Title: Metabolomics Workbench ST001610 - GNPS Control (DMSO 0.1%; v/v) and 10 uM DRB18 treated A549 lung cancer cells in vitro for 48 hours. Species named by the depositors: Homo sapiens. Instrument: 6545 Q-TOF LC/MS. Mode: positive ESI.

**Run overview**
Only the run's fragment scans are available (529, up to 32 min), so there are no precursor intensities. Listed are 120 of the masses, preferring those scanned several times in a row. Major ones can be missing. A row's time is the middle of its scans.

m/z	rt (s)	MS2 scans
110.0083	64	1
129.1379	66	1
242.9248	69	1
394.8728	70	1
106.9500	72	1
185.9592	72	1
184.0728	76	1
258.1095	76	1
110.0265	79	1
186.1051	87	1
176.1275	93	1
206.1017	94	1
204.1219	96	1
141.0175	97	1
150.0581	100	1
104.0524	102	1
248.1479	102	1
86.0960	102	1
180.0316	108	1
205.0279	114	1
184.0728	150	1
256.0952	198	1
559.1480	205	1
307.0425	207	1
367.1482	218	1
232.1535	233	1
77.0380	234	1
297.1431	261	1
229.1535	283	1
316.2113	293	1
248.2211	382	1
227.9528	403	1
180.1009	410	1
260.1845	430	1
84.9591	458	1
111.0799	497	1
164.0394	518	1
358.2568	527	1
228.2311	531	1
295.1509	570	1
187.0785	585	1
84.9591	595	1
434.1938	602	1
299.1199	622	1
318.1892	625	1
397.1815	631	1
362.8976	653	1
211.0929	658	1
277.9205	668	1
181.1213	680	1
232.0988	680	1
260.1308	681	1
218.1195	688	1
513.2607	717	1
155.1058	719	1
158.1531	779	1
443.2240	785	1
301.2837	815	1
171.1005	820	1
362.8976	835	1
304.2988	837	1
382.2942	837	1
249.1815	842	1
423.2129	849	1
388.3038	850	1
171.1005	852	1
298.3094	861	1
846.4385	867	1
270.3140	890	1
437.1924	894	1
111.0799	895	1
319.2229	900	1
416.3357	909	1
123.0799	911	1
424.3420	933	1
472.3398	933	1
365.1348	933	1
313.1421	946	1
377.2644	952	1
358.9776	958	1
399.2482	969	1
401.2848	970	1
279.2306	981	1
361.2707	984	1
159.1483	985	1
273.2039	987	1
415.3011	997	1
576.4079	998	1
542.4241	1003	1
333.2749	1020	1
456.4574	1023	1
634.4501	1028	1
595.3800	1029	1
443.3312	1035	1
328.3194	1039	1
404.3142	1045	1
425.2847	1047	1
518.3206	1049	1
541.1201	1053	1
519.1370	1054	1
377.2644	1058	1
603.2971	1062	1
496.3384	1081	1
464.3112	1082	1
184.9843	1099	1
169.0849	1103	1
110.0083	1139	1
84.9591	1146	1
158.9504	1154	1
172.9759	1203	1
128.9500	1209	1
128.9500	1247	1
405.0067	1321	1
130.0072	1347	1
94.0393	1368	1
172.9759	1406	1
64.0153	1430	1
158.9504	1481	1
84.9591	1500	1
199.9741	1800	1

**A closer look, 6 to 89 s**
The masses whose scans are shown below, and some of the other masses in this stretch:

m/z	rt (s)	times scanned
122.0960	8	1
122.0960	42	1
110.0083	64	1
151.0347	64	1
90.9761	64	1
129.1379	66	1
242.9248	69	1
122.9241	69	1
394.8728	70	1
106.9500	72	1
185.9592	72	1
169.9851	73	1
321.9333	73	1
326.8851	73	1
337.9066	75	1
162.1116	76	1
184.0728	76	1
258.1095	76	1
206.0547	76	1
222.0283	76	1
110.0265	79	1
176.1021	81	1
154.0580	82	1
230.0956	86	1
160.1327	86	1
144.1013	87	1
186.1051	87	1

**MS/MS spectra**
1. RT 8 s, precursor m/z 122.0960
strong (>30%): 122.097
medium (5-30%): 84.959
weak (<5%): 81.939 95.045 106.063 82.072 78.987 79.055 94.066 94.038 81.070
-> Best ion formula, uncertain: C8H12N+.

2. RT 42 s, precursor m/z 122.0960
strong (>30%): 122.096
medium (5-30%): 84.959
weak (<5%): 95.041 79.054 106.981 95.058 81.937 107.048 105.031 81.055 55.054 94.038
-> Best ion formula, uncertain: C8H12N+.

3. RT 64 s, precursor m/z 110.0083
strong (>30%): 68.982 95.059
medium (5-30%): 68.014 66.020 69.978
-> Likely inorganic or metal-containing ion. A better scan would help confirm this. Estimated probability 0.76.

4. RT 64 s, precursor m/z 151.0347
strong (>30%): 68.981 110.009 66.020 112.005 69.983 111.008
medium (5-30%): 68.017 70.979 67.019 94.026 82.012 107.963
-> No confident formula. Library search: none.

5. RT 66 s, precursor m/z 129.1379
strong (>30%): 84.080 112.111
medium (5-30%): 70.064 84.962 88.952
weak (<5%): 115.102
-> Likely formula C7H16N2 ([M+H]+, ion C7H17N2+). Estimated probability 0.82.
Peaks:
- 70.064 = C4H8N+ loss of C3H9N
- 84.080 = C5H10N+ loss of C2H7N
- 112.111 = C7H14N+ loss of NH3

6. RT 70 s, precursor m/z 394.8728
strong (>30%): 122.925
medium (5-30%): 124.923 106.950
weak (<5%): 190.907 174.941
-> Likely inorganic or metal-containing ion. Estimated probability 0.80.

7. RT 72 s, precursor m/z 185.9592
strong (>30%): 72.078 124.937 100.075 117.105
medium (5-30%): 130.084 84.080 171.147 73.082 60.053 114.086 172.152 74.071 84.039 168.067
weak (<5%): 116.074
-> No confident formula. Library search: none.

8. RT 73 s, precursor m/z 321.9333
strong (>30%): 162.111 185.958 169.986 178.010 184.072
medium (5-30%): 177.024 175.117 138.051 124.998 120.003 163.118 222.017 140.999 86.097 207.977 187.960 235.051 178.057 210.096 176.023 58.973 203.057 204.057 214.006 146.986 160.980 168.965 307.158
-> Fragments with one fitting formula: 86.097 C5H12N+. No confident formula. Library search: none.

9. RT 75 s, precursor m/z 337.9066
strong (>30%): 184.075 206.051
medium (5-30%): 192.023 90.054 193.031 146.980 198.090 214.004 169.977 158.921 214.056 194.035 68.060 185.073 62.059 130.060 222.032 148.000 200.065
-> Fragments with one fitting formula: 90.054 C3H8NO2+, 62.059 C2H8NO+. No confident formula. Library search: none.

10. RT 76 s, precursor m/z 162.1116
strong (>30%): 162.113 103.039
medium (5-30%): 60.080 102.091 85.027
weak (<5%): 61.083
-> The ion is C7H16NO3+. Estimated probability 1.00.
Peaks:
- 60.080 = C3H10N+
- 102.091 = C5H12NO+ loss of C2H4O2
- 103.039 = C4H7O3+ loss of C3H9N
- 162.113 = precursor

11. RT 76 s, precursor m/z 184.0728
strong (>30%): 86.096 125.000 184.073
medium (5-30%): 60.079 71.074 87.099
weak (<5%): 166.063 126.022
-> [M]+, C5H15NO4P, C[N+](C)(C)CCOP(=O)(O)O, Phosphocholine [level 2] Regioisomers cannot be ruled out by MS2.
Peaks:
- 60.079 = C3H10N+ protonated trimethylamine
- 86.096 = C5H12N+ loss of H3PO4
- 125.000 = C2H6O4P+ loss of C3H9N
- 166.063 = C5H13NO3P+ loss of H2O
- 184.073 = precursor

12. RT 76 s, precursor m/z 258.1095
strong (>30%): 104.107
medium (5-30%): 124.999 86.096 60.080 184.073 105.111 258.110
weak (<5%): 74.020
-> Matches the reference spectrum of Glycero-3-phosphocholine. Formula C8H21NO6P, ion [M]+, structure C[N+](C)(C)CCOP(=O)(O)OCC(O)CO.
Peaks:
- 60.080 = C3H10N+
- 86.096 = C5H12N+
- 104.107 = C5H14NO+
- 124.999 = C2H6O4P+
- 184.073 = C5H15NO4P+ loss of C3H6O2
- 258.110 = precursor

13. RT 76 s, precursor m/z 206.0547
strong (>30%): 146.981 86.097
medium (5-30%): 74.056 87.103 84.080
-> [M+Na]+ of C5H14NO4P, probably Phosphocholine, C[N+](C)(C)CCOP(=O)([O-])O. A better scan would help confirm this. Estimated probability 0.82.
Peaks:
- 84.080 = C5H10N+
- 86.097 = C5H12N+
- 146.981 = C2H5NaO4P+ loss of C3H9N
Ranked candidates for C5H14NO4P [M+Na]+:
- Phosphocholine, C[N+](C)(C)CCOP(=O)([O-])O (82%)
- not listed (18%)

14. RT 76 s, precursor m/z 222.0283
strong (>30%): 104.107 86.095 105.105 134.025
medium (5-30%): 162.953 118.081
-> Appears at about the same time as scan 13, and the two masses fit one molecule, C5H14NO4P, as [M+Na]+ there and [M+K]+ here. The ion is then C5H14KNO4P+.

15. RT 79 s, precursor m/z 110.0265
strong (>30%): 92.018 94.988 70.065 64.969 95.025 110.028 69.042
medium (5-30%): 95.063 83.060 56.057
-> The ion is C2H8NO2S+. Some main peaks are unassigned, so the spectrum may be mixed.

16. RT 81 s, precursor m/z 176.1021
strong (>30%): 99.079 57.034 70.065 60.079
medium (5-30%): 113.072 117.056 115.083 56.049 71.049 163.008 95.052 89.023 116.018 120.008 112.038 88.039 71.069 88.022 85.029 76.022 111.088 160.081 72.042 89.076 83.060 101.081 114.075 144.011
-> Best ion formula, uncertain: C6H14N3O3+. Estimated probability 0.55.
Peaks:
- 56.049 = C3H6N+
- 57.034 = C3H5O+
- 60.079 = C3H10N+
- 70.065 = C4H8N+
- 71.049 = C4H7O+
- 83.060 = C4H7N2+ loss of C2H7NO3
- 85.029 = C4H5O2+ loss of C2H9N3O
- 88.039 = C3H6NO2+ loss of C3H8N2O
- 89.023 = C3H5O3+ loss of C3H9N3
- 112.038 = C5H6NO2+
- 113.072 = C5H9N2O+ loss of CH5NO2

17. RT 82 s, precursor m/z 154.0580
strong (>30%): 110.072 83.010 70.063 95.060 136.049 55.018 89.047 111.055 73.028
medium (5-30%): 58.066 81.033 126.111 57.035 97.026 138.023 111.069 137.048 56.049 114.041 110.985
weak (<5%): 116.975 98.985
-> Best ion formula, uncertain: C4H9N3NaO2+. This ion alone may not settle the call. Estimated probability 0.72.
Peaks:
- 55.018 = C3H3O+ loss of CH6N3NaO
- 56.049 = C3H6N+ loss of CH3N2NaO2
- 57.035 = C3H5O+ loss of CH4N3NaO
- 58.066 = C3H8N+ loss of CHN2NaO2
- 73.028 = C3H5O2+ loss of CH4N3Na
- 83.010 = C2H4NaO2+ loss of C2H5N3
- 97.026 = C3H6NaO2+ loss of CH3N3
- 136.049 = C4H7N3NaO+ loss of H2O

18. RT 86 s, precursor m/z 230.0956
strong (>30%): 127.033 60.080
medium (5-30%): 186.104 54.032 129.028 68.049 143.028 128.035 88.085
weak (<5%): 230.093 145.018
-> The ion is C9H16N3O2S+. Estimated probability 1.00.
Peaks:
- 54.032 = C3H4N+
- 60.080 = C3H10N+
- 68.049 = C4H6N+
- 127.033 = C5H7N2S+
- 143.028 = C5H7N2OS+ loss of C4H9NO
- 186.104 = C8H16N3S+ loss of CO2
- 230.093 = precursor

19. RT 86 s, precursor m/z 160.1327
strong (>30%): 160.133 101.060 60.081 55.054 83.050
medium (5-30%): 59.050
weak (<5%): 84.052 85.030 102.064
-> The ion is C8H18NO2+. Estimated probability 1.00.
Peaks:
- 55.054 = C4H7+
- 59.050 = C3H7O+
- 60.081 = C3H10N+
- 83.050 = C5H7O+
- 101.060 = C5H9O2+ loss of C3H9N
- 160.133 = precursor

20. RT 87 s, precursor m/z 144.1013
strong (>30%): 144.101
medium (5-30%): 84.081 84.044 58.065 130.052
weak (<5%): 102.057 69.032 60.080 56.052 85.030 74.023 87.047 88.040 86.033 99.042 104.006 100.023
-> The ion is C7H14NO2+. Estimated probability 1.00.
Peaks:
- 58.065 = C3H8N+ loss of C4H6O2
- 60.080 = C3H10N+ loss of C4H4O2
- 69.032 = C4H5O+ loss of C3H9NO
- 74.023 = C2H4NO2+ loss of C5H10
- 84.044 = C4H6NO+ loss of C3H8O
- 84.081 = C5H10N+ loss of C2H4O2
- 88.040 = C3H6NO2+ loss of C4H8
- 144.101 = precursor

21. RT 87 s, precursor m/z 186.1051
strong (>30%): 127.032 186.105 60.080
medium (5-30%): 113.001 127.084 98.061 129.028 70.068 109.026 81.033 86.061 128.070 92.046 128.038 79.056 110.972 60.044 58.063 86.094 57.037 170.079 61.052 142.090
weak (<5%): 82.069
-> Best ion formula, uncertain: C8H16N3S+. May be an in-source fragment. Estimated probability 0.88.
Peaks:
- 60.080 = C3H10N+
- 127.032 = C5H7N2S+ loss of C3H9N
- 186.105 = precursor

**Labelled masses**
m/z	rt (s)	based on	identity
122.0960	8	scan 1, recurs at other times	tentatively C8H12N+ (perhaps background, or a peak's tail)
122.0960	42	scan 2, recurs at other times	tentatively C8H12N+ (perhaps background, or a peak's tail)
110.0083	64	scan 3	probably an inorganic or metal-containing ion
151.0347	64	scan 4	not assigned
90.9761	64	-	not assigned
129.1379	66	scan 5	probably C7H16N2 [M+H]+
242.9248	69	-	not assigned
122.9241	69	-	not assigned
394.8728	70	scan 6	probably an inorganic or metal-containing ion
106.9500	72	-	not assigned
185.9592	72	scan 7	not assigned
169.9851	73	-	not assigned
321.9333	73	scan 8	not assigned
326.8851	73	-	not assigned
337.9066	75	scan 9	not assigned
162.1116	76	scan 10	C7H16NO3+
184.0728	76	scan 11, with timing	putatively Phosphocholine, C5H15NO4P [M]+, though it may just be [M+H]+ of the molecule that gives 206.0547 (likely Phosphocholine)
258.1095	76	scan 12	putatively Glycero-3-phosphocholine, C8H21NO6P [M]+
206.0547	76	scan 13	likely Phosphocholine, C5H14NO4P [M+Na]+
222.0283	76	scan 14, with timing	probably [M+K]+ of the molecule that gives 206.0547 (likely Phosphocholine)
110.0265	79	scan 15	probably C2H8NO2S+ (the spectrum may be mixed)
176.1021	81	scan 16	tentatively C6H14N3O3+
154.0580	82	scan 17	tentatively C4H9N3NaO2+
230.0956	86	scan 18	C9H16N3O2S+
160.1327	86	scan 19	C8H18NO2+
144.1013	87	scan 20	C7H14NO2+
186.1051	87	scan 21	tentatively C8H16N3S+

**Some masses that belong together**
- At 76 s, 2 masses probably come from one molecule, likely Phosphocholine (C5H14NO4P): 206.0547 [M+Na]+ and 222.0283 [M+K]+.